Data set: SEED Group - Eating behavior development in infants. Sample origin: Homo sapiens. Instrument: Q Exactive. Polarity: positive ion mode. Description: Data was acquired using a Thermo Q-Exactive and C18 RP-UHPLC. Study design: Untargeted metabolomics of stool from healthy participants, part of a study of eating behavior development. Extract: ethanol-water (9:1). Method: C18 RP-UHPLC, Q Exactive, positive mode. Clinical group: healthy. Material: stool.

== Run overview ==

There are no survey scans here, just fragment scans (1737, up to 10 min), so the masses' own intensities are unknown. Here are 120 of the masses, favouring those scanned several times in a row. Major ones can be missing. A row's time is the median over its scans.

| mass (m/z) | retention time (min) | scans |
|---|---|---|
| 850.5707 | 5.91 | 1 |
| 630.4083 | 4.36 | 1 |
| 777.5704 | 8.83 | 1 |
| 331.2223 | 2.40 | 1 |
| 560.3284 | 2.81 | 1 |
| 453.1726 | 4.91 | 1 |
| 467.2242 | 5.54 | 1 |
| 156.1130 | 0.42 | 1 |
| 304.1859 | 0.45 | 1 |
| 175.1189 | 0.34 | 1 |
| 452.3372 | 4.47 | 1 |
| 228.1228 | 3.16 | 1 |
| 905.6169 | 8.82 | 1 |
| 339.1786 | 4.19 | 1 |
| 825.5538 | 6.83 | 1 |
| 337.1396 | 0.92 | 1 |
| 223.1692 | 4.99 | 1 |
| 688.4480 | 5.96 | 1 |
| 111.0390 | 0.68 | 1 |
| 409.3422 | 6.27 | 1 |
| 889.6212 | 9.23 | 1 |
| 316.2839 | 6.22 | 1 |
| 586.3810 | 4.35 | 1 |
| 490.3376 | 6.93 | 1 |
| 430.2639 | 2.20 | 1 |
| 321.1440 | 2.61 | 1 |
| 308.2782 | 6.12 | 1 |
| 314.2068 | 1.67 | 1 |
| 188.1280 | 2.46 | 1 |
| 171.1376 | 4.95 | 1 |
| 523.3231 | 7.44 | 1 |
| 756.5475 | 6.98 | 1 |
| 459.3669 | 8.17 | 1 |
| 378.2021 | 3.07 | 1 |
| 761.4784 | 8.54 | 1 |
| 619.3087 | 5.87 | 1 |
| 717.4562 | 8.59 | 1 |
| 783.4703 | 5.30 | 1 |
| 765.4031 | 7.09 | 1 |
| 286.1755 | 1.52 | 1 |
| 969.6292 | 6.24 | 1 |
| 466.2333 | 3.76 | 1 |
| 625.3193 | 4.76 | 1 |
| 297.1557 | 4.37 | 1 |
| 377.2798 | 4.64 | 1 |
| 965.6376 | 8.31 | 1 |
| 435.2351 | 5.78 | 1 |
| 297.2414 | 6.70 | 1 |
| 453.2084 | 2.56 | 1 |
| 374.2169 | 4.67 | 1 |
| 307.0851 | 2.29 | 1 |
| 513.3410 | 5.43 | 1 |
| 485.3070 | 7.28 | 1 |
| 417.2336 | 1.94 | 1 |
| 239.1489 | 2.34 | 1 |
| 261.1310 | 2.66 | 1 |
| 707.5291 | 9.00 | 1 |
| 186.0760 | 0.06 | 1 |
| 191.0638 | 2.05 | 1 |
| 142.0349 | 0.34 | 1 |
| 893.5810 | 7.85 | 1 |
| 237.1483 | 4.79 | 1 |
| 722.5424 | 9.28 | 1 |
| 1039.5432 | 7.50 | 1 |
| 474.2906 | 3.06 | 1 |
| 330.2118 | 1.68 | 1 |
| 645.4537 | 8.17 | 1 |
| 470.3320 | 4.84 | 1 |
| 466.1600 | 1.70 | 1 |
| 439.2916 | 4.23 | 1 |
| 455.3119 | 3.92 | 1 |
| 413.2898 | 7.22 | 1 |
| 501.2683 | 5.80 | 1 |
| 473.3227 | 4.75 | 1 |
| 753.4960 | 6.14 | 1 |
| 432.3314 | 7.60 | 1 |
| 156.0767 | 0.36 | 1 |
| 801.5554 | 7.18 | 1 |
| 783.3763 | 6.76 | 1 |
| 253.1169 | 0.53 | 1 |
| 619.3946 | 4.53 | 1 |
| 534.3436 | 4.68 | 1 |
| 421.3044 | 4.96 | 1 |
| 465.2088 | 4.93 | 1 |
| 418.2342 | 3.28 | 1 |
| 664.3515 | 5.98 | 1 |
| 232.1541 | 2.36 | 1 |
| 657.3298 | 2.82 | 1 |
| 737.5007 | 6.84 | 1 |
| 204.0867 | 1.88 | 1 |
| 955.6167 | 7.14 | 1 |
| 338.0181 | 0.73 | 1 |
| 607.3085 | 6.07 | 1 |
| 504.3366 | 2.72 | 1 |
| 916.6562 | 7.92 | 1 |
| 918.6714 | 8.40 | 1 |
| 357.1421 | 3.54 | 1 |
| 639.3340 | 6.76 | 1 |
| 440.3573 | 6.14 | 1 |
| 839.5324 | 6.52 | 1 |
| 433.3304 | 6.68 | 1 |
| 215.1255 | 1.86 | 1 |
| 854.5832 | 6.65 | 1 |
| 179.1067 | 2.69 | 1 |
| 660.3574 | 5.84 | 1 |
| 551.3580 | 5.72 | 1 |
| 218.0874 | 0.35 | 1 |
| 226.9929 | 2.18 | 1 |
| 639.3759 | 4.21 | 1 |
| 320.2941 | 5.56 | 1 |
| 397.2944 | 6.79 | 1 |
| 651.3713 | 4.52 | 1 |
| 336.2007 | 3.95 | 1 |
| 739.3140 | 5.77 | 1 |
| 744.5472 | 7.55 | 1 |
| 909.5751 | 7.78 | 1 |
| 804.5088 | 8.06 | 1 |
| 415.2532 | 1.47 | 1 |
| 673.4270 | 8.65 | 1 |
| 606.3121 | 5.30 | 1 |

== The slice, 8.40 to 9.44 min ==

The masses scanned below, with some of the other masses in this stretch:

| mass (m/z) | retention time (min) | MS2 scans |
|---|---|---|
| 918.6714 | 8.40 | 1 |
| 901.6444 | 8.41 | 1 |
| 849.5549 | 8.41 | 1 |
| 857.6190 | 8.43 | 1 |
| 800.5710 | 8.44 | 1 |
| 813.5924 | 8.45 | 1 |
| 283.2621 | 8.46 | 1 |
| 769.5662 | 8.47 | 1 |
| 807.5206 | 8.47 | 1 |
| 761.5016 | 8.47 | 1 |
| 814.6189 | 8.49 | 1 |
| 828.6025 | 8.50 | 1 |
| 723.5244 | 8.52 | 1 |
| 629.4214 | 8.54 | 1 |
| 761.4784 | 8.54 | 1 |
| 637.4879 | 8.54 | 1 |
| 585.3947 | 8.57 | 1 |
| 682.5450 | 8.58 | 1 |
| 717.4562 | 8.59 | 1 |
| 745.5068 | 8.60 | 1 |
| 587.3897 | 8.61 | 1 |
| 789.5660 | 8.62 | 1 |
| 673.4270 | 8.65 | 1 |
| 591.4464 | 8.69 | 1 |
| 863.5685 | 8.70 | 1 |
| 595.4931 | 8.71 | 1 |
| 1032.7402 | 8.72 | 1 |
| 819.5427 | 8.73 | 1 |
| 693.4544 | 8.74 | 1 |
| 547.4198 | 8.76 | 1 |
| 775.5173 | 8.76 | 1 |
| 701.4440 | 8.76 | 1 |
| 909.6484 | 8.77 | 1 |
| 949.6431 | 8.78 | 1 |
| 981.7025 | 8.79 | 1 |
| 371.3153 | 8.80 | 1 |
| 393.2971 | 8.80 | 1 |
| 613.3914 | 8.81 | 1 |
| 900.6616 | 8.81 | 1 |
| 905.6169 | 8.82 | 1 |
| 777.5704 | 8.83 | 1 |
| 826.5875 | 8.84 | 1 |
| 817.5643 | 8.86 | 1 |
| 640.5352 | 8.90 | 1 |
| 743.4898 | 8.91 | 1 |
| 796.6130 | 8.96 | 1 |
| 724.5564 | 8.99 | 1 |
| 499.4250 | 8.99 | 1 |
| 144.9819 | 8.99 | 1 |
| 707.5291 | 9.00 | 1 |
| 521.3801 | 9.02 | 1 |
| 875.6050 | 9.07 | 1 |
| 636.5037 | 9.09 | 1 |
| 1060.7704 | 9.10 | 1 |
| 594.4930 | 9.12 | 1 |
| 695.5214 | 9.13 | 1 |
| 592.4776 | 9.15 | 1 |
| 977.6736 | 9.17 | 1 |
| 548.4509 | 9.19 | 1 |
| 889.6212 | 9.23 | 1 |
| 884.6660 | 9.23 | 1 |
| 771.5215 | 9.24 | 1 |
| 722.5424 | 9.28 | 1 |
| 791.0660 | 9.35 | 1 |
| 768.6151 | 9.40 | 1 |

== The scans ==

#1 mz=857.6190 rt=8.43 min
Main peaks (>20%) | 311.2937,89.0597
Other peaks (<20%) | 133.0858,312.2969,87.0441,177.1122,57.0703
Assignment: Best ion formula, uncertain: C44H89O15+. Estimated probability 0.73.
Annotated peaks:
- 89.0597: C4H9O2+
- 311.2937: C20H39O2+

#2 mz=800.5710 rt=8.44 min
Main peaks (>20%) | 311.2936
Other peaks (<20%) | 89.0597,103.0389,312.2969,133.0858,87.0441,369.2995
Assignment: [M+NH4]+ of C40H78O14; probably CCCCCCCCCCCCCCCCCC(=O)OCCOCCOCCOCCOCCOCCOCCOCCOCCOCCOCC(=O)O or a near isomer. Estimated probability 0.74. Class: Carboxylic acids and derivatives.
Annotated peaks:
- 87.0441: C4H7O2+
- 89.0597: C4H9O2+
- 103.0389: C4H7O3+
- 311.2936: C20H39O2+

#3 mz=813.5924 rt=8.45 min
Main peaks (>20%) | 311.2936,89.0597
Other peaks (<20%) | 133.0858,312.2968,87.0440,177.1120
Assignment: Tentatively CCCCCCCCCCCCCCCCCC(=O)OCCOCCOCCOCCOCCOCCOCCOCCOCCOCCOCCOCCO or a related isomer (C42H84O14, [M+H]+). Estimated probability 0.68. Class: Fatty Acyls.
Annotated peaks:
- 89.0597: C4H9O2+
- 311.2936: C20H39O2+

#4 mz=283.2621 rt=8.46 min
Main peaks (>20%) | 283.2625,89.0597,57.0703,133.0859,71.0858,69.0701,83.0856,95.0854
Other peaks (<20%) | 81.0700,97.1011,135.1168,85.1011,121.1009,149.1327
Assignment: A weak lead: FA 18:1, C18H34O2, [M+H]+. Estimated probability 0.50.
Annotated peaks:
- 57.0703: C4H9+
- 69.0701: C5H9+
- 71.0858: C5H11+
- 81.0700: C6H9+
- 83.0856: C6H11+
- 85.1011: C6H13+ (loss of C12H22O2)
- 95.0854: C7H11+ (loss of C11H24O2)
- 97.1011: C7H13+ (loss of C11H22O2)
- 121.1009: C9H13+
- 135.1168: C10H15+
- 149.1327: C11H17+
- 283.2625: precursor

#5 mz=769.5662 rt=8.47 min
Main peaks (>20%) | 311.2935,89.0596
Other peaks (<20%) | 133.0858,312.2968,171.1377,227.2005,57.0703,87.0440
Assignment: Tentatively CCCCCCCCCCCCCCCCCC(=O)OCCOCCOCCOCCOCCOCCOCCOCCOCCOCCOCCO or a related isomer (C40H80O13, [M+H]+). Estimated probability 0.67.
Annotated peaks:
- 89.0596: C4H9O2+
- 311.2935: C20H39O2+

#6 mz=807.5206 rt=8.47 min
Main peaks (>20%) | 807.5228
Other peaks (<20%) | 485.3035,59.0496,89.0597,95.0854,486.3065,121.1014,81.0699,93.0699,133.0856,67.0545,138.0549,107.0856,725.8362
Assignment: Comes out with scan 5, and together they fit one molecule, C40H80O13, as [M+H]+ there and [M+K]+ here. Going by this scan only: Fragments with one fitting formula: 138.0549 C7H8NO2+, 121.1014 C9H13+, 107.0856 C8H11+, 95.0854 C7H11+, 93.0699 C7H9+, 89.0597 C4H9O2+, 81.0699 C6H9+, 67.0545 C5H7+, 59.0496 C3H7O+. Commonly read as 89.0597 (polyethylene glycol unit), though other structures fit.

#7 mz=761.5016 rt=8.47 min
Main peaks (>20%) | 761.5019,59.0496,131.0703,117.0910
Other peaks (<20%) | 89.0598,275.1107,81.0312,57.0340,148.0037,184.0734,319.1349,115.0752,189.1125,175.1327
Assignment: Tentatively CCCCCCCCCCCCCCCCCC(=O)OCCOCCOCCOCCOCCOCCOCCOCCOCCOCC(=O)O or a related isomer (C38H74O13, [M+Na]+). A better scan would help confirm this. Estimated probability 0.68.
Annotated peaks:
- 57.0340: C3H5O+
- 59.0496: C3H7O+
- 81.0312: C3H6NaO+
- 89.0598: C4H9O2+
- 115.0752: C6H11O2+
- 117.0910: C6H13O2+
- 131.0703: C6H11O3+
- 175.1327: C9H19O3+
- 189.1125: C9H17O4+
- 275.1107: C10H20NaO7+
- 319.1349: C12H24NaO8+
- 761.5019: precursor

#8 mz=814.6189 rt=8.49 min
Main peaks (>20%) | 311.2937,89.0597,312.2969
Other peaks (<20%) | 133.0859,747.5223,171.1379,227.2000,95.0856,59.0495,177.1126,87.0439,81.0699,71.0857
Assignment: Fragments with one fitting formula: 171.1379 C10H19O2+, 89.0597 C4H9O2+. Commonly read as 89.0597 (polyethylene glycol unit), though other structures fit.

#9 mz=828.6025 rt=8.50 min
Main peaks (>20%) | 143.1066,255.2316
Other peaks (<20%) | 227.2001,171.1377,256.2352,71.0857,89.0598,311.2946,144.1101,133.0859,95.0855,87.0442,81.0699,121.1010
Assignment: C42H86NO14+; most likely C42H82O14 as [M+NH4]+. No structure assigned. Estimated probability 0.95.
Annotated peaks:
- 71.0857: C5H11+
- 89.0598: C4H9O2+
- 143.1066: C8H15O2+
- 171.1377: C10H19O2+
- 227.2001: C14H27O2+
- 255.2316: C16H31O2+
- 311.2946: C20H39O2+

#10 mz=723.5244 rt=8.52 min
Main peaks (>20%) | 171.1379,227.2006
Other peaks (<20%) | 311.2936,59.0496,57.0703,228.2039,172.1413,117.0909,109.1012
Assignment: Tentatively CCCCCCCCCCCC(=O)OCCOCCOCCOCCOCCOCCOCCOCCOCCOC(=O)CCCCCCC or a related isomer (C38H74O12, [M+H]+). Estimated probability 0.65.
Annotated peaks:
- 57.0703: C4H9+
- 59.0496: C3H7O+
- 171.1379: C10H19O2+
- 227.2006: C14H27O2+
- 311.2936: C20H39O2+

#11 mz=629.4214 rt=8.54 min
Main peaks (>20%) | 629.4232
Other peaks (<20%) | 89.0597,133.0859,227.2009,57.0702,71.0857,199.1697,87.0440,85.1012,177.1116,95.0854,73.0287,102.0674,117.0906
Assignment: Tentatively CCCCCCCCCCCCCCCCCC(=O)OCCOCCOCCOCCOCCOCCOCC(=O)O or a related isomer (C32H62O10, [M+Na]+). A better scan would help confirm this. Estimated probability 0.66.
Annotated peaks:
- 57.0702: C4H9+
- 71.0857: C5H11+
- 73.0287: C3H5O2+
- 85.1012: C6H13+
- 87.0440: C4H7O2+
- 89.0597: C4H9O2+
- 95.0854: C7H11+
- 117.0906: C6H13O2+
- 177.1116: C8H17O4+
- 199.1697: C12H23O2+
- 227.2009: C14H27O2+
- 629.4232: precursor

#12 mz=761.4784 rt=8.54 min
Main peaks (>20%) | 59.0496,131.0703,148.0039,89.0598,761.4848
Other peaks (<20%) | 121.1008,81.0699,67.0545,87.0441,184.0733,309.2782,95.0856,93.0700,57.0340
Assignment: Comes out with scan 10, and the two masses fit one molecule, C38H74O12, as [M+H]+ there and [M+K]+ here. Without that clue: Fragments with one fitting formula: 131.0703 C6H11O3+, 121.1008 C9H13+, 95.0856 C7H11+, 93.0700 C7H9+, 89.0598 C4H9O2+, 87.0441 C4H7O2+, 81.0699 C6H9+, 67.0545 C5H7+, 59.0496 C3H7O+, 57.0340 C3H5O+. Commonly read as 89.0598 (polyethylene glycol unit), though other structures fit.

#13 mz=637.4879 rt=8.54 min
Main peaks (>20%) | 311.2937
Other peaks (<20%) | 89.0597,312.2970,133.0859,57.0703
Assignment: Tentatively CCCCCCCCCCCCCCCCCC(=O)OCCOCCOCCOCCOCCOCCOCCOCCO or a related isomer (C34H68O10, [M+H]+). Estimated probability 0.64. Class: Fatty Acyls.
Annotated peaks:
- 311.2937: C20H39O2+

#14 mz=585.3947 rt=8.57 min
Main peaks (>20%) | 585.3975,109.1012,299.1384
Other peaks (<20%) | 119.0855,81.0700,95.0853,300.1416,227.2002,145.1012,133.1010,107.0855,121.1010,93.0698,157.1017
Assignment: Tentatively CCCCCCCCCCCCCCCCCC(=O)OCCOCCOCCOCCOCCOCC(=O)O or a related isomer (C30H58O9, [M+Na]+). A better scan would help confirm this. Estimated probability 0.55.
Annotated peaks:
- 81.0700: C6H9+
- 93.0698: C7H9+
- 95.0853: C7H11+
- 107.0855: C8H11+
- 109.1012: C8H13+
- 119.0855: C9H11+
- 121.1010: C9H13+
- 145.1012: C11H13+
- 157.1017: C12H13+
- 227.2002: C14H27O2+
- 585.3975: precursor

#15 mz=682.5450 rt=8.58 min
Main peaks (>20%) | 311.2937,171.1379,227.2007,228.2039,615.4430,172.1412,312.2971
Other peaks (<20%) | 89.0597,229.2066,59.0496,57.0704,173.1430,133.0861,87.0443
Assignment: Best ion formula, uncertain: C36H76NO10+. A better scan would help confirm this. Estimated probability 0.70.
Ranked candidates for C36H72O10 [M+NH4]+:
- CCCCCCCCC=CCCCCCCCCOCCOCCOCCOCCOCCOCCOCCOCCOCCO: 37%
- other: 63%
Annotated peaks:
- 57.0704: C4H9+
- 59.0496: C3H7O+
- 87.0443: C4H7O2+
- 171.1379: C10H19O2+
- 227.2007: C14H27O2+
- 311.2937: C20H39O2+

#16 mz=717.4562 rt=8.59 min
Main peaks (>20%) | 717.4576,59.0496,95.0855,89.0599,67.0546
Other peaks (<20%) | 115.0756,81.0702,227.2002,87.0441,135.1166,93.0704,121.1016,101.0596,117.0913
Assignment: Candidate ion formulas, none certain: C41H65O10+ 0.73. Top candidate: [M+H]+ of C41H64O10. Assuming C41H65O10+: assigned ions: 227.2002 C14H27O2+, 135.1166 C10H15+, 121.1016 C9H13+, 117.0913 C6H13O2+, 115.0756 C6H11O2+, 101.0596 C5H9O2+, 95.0855 C7H11+, 93.0704 C7H9+, 87.0441 C4H7O2+, 81.0702 C6H9+, 67.0546 C5H7+, 59.0496 C3H7O+.

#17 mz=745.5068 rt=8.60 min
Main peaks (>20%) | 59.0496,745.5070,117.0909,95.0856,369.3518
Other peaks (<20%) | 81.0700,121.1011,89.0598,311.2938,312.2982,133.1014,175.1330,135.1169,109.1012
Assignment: Comes out with scan 10, and the two masses fit one molecule, C38H74O12, as [M+H]+ there and [M+Na]+ here. So this ion is probably C38H74NaO12+.
Annotated peaks:
- 59.0496: C3H7O+
- 81.0700: C6H9+
- 89.0598: C4H9O2+
- 95.0856: C7H11+
- 109.1012: C8H13+
- 117.0909: C6H13O2+
- 121.1011: C9H13+
- 135.1169: C10H15+
- 175.1330: C9H19O3+
- 311.2938: C20H39O2+
- 369.3518: C27H45+
- 745.5070: precursor

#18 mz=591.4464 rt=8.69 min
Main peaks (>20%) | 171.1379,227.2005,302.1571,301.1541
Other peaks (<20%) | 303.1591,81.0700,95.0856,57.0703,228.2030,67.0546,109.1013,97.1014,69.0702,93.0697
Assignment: Tentatively CCCCCCCCCCCC(=O)OCCOCCOCCOCCOCCOCCOC(=O)CCCCCCC or a related isomer (C32H62O9, [M+H]+). Estimated probability 0.65.
Annotated peaks:
- 57.0703: C4H9+
- 67.0546: C5H7+
- 69.0702: C5H9+
- 81.0700: C6H9+
- 95.0856: C7H11+
- 97.1014: C7H13+
- 109.1013: C8H13+
- 171.1379: C10H19O2+
- 227.2005: C14H27O2+

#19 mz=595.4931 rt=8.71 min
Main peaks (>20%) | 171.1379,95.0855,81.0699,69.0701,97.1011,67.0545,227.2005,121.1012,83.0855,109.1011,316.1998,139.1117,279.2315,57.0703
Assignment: Best ion formula, uncertain: C36H67O6+. Estimated probability 0.88.
Annotated peaks:
- 57.0703: C4H9+
- 67.0545: C5H7+
- 69.0701: C5H9+
- 81.0699: C6H9+
- 83.0855: C6H11+
- 95.0855: C7H11+
- 97.1011: C7H13+
- 109.1011: C8H13+
- 121.1012: C9H13+
- 139.1117: C9H15O+
- 171.1379: C10H19O2+
- 227.2005: C14H27O2+
- 279.2315: C18H31O2+

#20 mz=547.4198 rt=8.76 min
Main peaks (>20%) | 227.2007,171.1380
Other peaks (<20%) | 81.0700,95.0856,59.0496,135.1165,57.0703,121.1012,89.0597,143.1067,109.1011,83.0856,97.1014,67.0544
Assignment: C30H59O8+; most likely C30H58O8 as [M+H]+. No structure assigned. Estimated probability 0.82.
Ranked candidates for C30H58O8 [M+H]+:
- CCCCCCCCCCCC(=O)OCCOCCOCCOCCOCCOC(=O)CCCCCCC: 44%
- CCCCCCCCCCCC(=O)OCCOCCOCCOCCOCCOC(=O)C(CC)CCCC: 25%
- other: 31%
Annotated peaks:
- 57.0703: C4H9+
- 59.0496: C3H7O+
- 67.0544: C5H7+
- 81.0700: C6H9+
- 83.0856: C6H11+
- 95.0856: C7H11+
- 97.1014: C7H13+
- 109.1011: C8H13+
- 121.1012: C9H13+
- 135.1165: C10H15+
- 143.1067: C8H15O2+
- 171.1380: C10H19O2+
- 227.2007: C14H27O2+

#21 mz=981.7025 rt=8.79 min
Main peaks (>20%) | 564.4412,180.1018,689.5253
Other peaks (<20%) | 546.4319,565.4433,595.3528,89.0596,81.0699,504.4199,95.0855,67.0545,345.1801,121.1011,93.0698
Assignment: Fragments with one fitting formula: 121.1011 C9H13+, 95.0855 C7H11+, 93.0698 C7H9+, 89.0596 C4H9O2+, 81.0699 C6H9+, 67.0545 C5H7+.

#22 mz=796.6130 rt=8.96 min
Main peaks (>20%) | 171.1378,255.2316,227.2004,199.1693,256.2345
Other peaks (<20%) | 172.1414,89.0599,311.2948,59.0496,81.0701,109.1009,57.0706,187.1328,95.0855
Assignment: Tentatively CCCCCCCCCCCCCCCC(=O)OCCOCCOCCOCCOCCOCCOCCOCCOCCOC(=O)CCCCCCC or a related isomer (C42H82O12, [M+NH4]+). Estimated probability 0.50.
Ranked candidates for C42H82O12 [M+NH4]+:
- CCCCCCCCCCCCCCCC(=O)OCCOCCOCCOCCOCCOCCOCCOCCOCCOC(=O)CCCCCCC: 13%
- CCCCCCCCCCCC(=O)OCCOCCOCCOCCOCCOCCOCCOCCOCCOC(=O)CCCCCCCCCCC: 8%
- other: 79%
Annotated peaks:
- 57.0706: C4H9+
- 59.0496: C3H7O+
- 81.0701: C6H9+
- 95.0855: C7H11+
- 109.1009: C8H13+
- 171.1378: C10H19O2+
- 187.1328: C10H19O3+
- 199.1693: C12H23O2+
- 227.2004: C14H27O2+
- 255.2316: C16H31O2+
- 311.2948: C20H39O2+

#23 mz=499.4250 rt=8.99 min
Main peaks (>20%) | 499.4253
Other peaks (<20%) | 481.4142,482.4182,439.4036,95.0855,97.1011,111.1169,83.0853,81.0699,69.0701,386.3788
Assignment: Composition C32H55N2O2+; not identified further. Estimated probability 0.96.
Annotated peaks:
- 69.0701: C5H9+
- 81.0699: C6H9+
- 83.0853: C6H11+
- 95.0855: C7H11+
- 97.1011: C7H13+
- 111.1169: C8H15+
- 439.4036: C30H51N2+ (loss of C2H4O2)
- 481.4142: C32H53N2O+ (loss of H2O)
- 499.4253: precursor

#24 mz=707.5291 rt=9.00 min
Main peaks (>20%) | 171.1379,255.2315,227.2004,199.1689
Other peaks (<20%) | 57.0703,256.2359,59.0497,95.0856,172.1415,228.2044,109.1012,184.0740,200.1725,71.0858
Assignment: Best ion formula, uncertain: C38H75O11+. Estimated probability 0.54.
Ranked candidates for C38H74O11 [M+H]+:
- CCCCCCCCCCCCCC(=O)OCCOCCOCCOCCOCCOCCOCCOCCOC(=O)CCCCCCC (in silico): 14%
- other: 86%
Annotated peaks:
- 57.0703: C4H9+
- 59.0497: C3H7O+
- 95.0856: C7H11+
- 171.1379: C10H19O2+
- 199.1689: C12H23O2+
- 227.2004: C14H27O2+
- 255.2315: C16H31O2+

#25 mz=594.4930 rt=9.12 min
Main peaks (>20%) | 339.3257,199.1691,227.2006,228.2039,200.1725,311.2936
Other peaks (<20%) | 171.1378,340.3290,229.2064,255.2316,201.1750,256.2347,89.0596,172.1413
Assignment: Composition C32H68NO8+; not identified further. A better scan would help confirm this. Some main peaks are unassigned, so the spectrum may be mixed.

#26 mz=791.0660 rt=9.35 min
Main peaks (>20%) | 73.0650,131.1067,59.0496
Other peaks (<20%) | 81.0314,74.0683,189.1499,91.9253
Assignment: Fragments with one fitting formula: 131.1067 C7H15O2+, 73.0650 C4H9O+, 59.0496 C3H7O+.

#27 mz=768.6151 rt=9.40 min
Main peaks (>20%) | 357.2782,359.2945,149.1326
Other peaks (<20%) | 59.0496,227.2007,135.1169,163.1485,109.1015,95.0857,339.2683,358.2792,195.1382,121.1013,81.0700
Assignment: Tentatively CC(CCC(=O)O)C1CCC2C3CCC4CC(OC(=O)CCC(C)C5CCC6C7C(O)CC8CC(O)CCC8(C)C7CCC56C)CCC4(C)C3CCC12C or a related isomer (C48H78O6, [M+NH4]+). Estimated probability 0.51. Class: Steroids and steroid derivatives.
Ranked candidates for C48H78O6 [M+NH4]+:
- CC(CCC(=O)O)C1CCC2C3CCC4CC(OC(=O)CCC(C)C5CCC6C7C(O)CC8CC(O)CCC8(C)C7CCC56C)CCC4(C)C3CCC12C: 6%
- CC(CCC(=O)O)C1CCC2C3CCC4CC(OC(=O)CCC(C)C5CCC6C7CC(O)C8CC(O)CCC8(C)C7CCC56C)CCC4(C)C3CCC12C: 5%
- CC(CCC(=O)OC1CCC2(C)C(C1)CC(O)C1C2CCC2(C)C(C(C)CCC(=O)O)CCC12)C1CCC2C3C(O)CC4CCCCC4(C)C3CCC12C: 4%
- other: 85%
Annotated peaks:
- 59.0496: C3H7O+
- 81.0700: C6H9+
- 95.0857: C7H11+
- 109.1015: C8H13+
- 121.1013: C9H13+
- 135.1169: C10H15+
- 149.1326: C11H17+
- 163.1485: C12H19+
- 195.1382: C12H19O2+
- 227.2007: C14H27O2+
- 339.2683: C24H35O+
- 357.2782: C24H37O2+
- 359.2945: C24H39O2+

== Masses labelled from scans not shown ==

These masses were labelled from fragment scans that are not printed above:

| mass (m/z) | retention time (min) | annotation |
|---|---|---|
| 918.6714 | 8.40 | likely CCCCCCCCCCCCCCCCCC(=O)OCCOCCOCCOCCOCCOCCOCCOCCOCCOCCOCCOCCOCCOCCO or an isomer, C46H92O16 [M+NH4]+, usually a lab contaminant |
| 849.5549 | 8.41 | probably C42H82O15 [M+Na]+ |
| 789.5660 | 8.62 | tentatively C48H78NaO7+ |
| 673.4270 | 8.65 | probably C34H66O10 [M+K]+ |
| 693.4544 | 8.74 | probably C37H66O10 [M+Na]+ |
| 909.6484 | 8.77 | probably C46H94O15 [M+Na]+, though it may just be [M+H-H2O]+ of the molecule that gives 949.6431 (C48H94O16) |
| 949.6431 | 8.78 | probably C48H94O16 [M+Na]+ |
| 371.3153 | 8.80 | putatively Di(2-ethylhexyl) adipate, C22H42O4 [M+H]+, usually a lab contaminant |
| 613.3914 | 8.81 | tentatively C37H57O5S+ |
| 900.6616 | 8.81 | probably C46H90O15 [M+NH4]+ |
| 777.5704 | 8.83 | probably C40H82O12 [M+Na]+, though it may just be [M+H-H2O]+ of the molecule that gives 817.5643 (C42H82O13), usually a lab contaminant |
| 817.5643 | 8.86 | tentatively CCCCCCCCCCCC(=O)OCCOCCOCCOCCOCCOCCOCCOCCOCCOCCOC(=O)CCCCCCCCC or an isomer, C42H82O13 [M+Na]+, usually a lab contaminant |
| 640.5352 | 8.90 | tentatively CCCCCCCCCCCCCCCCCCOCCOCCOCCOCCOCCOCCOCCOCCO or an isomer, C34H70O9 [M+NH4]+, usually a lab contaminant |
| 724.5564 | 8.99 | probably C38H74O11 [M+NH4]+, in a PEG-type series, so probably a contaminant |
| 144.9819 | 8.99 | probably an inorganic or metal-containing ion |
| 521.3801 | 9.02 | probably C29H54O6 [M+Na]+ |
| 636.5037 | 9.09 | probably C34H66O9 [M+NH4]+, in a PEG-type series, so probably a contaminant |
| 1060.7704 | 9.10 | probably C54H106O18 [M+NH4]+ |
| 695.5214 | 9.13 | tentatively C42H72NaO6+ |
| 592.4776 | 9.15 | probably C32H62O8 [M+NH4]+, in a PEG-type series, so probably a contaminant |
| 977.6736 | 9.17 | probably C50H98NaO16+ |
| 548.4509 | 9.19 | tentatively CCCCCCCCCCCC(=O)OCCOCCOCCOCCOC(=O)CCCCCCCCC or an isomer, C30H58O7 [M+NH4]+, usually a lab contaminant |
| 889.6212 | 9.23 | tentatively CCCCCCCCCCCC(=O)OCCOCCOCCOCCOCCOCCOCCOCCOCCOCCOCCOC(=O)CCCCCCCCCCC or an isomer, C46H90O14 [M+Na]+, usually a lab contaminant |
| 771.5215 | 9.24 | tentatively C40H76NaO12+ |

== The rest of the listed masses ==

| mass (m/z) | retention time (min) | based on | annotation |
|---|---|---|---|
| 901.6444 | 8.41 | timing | probably [M+H]+ of the molecule that gives 918.6714 (C46H92O16), usually a lab contaminant |
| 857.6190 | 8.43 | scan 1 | tentatively C44H89O15+ |
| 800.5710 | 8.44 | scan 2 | likely CCCCCCCCCCCCCCCCCC(=O)OCCOCCOCCOCCOCCOCCOCCOCCOCCOCCOCC(=O)O or an isomer, C40H78O14 [M+NH4]+, usually a lab contaminant |
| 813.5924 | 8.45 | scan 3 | tentatively CCCCCCCCCCCCCCCCCC(=O)OCCOCCOCCOCCOCCOCCOCCOCCOCCOCCOCCOCCO or an isomer, C42H84O14 [M+H]+, usually a lab contaminant |
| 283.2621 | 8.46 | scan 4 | tentatively FA 18:1, C18H34O2 [M+H]+ |
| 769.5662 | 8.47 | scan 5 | tentatively CCCCCCCCCCCCCCCCCC(=O)OCCOCCOCCOCCOCCOCCOCCOCCOCCOCCOCCO or an isomer, C40H80O13 [M+H]+, usually a lab contaminant |
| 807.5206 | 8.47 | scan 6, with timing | probably [M+K]+ of the molecule that gives 769.5662 (C40H80O13), usually a lab contaminant |
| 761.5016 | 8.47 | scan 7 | tentatively CCCCCCCCCCCCCCCCCC(=O)OCCOCCOCCOCCOCCOCCOCCOCCOCCOCC(=O)O or an isomer, C38H74O13 [M+Na]+, usually a lab contaminant |
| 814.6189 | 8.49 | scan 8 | unknown |
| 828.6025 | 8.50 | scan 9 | probably C42H82O14 [M+NH4]+ |
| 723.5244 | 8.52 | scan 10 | tentatively CCCCCCCCCCCC(=O)OCCOCCOCCOCCOCCOCCOCCOCCOCCOC(=O)CCCCCCC or an isomer, C38H74O12 [M+H]+, usually a lab contaminant |
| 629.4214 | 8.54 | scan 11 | tentatively CCCCCCCCCCCCCCCCCC(=O)OCCOCCOCCOCCOCCOCCOCC(=O)O or an isomer, C32H62O10 [M+Na]+, usually a lab contaminant |
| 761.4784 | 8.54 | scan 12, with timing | probably [M+K]+ of the molecule that gives 723.5244 (C38H74O12), usually a lab contaminant |
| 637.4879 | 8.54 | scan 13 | tentatively CCCCCCCCCCCCCCCCCC(=O)OCCOCCOCCOCCOCCOCCOCCOCCO or an isomer, C34H68O10 [M+H]+, usually a lab contaminant |
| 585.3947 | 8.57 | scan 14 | tentatively CCCCCCCCCCCCCCCCCC(=O)OCCOCCOCCOCCOCCOCC(=O)O or an isomer, C30H58O9 [M+Na]+, usually a lab contaminant |
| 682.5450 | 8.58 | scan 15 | tentatively C36H76NO10+ |
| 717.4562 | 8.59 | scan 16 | unknown |
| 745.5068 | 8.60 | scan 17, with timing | probably [M+Na]+ of the molecule that gives 723.5244 (C38H74O12), usually a lab contaminant |
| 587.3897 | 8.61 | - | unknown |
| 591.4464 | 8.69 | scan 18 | tentatively CCCCCCCCCCCC(=O)OCCOCCOCCOCCOCCOCCOC(=O)CCCCCCC or an isomer, C32H62O9 [M+H]+, usually a lab contaminant |
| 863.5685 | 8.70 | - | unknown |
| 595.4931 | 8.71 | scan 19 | tentatively C36H67O6+ |
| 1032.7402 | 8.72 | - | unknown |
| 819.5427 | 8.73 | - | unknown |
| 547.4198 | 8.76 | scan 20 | probably C30H58O8 [M+H]+ |
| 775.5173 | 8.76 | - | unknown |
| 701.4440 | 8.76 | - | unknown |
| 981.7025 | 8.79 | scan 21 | unknown |
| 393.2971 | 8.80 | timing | probably [M+Na]+ of the molecule that gives 371.3153 (putatively Di(2-ethylhexyl) adipate), usually a lab contaminant |
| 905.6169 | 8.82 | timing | probably [M+Na]+ of the molecule that gives 900.6616 (C46H90O15) |
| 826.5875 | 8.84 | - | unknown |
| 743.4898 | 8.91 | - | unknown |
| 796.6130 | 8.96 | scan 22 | tentatively CCCCCCCCCCCCCCCC(=O)OCCOCCOCCOCCOCCOCCOCCOCCOCCOC(=O)CCCCCCC or an isomer, C42H82O12 [M+NH4]+, usually a lab contaminant |
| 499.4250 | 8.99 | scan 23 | C32H55N2O2+ |
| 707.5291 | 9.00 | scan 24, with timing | probably [M+H]+ of the molecule that gives 724.5564 (C38H74O11), in a PEG-type series, so probably a contaminant |
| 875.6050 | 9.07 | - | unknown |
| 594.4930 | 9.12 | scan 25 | probably C32H68NO8+ (the spectrum may be mixed) |
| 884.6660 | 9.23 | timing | probably [M+NH4]+ of the molecule that gives 889.6212 (C46H90O14), usually a lab contaminant |
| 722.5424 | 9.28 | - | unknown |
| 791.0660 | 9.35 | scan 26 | unknown |
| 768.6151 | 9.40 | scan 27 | tentatively CC(CCC(=O)O)C1CCC2C3CCC4CC(OC(=O)CCC(C)C5CCC6C7C(O)CC8CC(O)CCC8(C)C7CCC56C)CCC4(C)C3CCC12C or an isomer, C48H78O6 [M+NH4]+ |

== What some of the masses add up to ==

- At 8.40 min, 2 masses probably come from one molecule, likely CCCCCCCCCCCCCCCCCC(=O)OCCOCCOCCOCCOCCOCCOCCOCCOCCOCCOCCOCCOCCOCCO or an isomer (C46H92O16), usually a lab contaminant: 918.6714 [M+NH4]+ and 901.6444 [M+H]+.
- At 8.47 min, 2 masses probably come from one molecule, tentatively CCCCCCCCCCCCCCCCCC(=O)OCCOCCOCCOCCOCCOCCOCCOCCOCCOCCOCCO or an isomer (C40H80O13), usually a lab contaminant: 769.5662 [M+H]+ and 807.5206 [M+K]+.
- At 8.52 min, 3 masses probably come from one molecule, tentatively CCCCCCCCCCCC(=O)OCCOCCOCCOCCOCCOCCOCCOCCOCCOC(=O)CCCCCCC or an isomer (C38H74O12), usually a lab contaminant: 723.5244 [M+H]+, 745.5068 [M+Na]+ and 761.4784 [M+K]+.
- At 8.80 min, 2 masses probably come from one molecule, putatively Di(2-ethylhexyl) adipate (C22H42O4), usually a lab contaminant: 371.3153 [M+H]+ and 393.2971 [M+Na]+.
- At 8.81 min, 2 masses probably come from one molecule, C46H90O15: 900.6616 [M+NH4]+ and 905.6169 [M+Na]+.
- At 8.99 min, 2 masses probably come from one molecule, C38H74O11, in a PEG-type series, so probably a contaminant: 724.5564 [M+NH4]+ and 707.5291 [M+H]+.
- At 9.23 min, 2 masses probably come from one molecule, tentatively CCCCCCCCCCCC(=O)OCCOCCOCCOCCOCCOCCOCCOCCOCCOCCOCCOC(=O)CCCCCCCCCCC or an isomer (C46H90O14), usually a lab contaminant: 889.6212 [M+Na]+ and 884.6660 [M+NH4]+.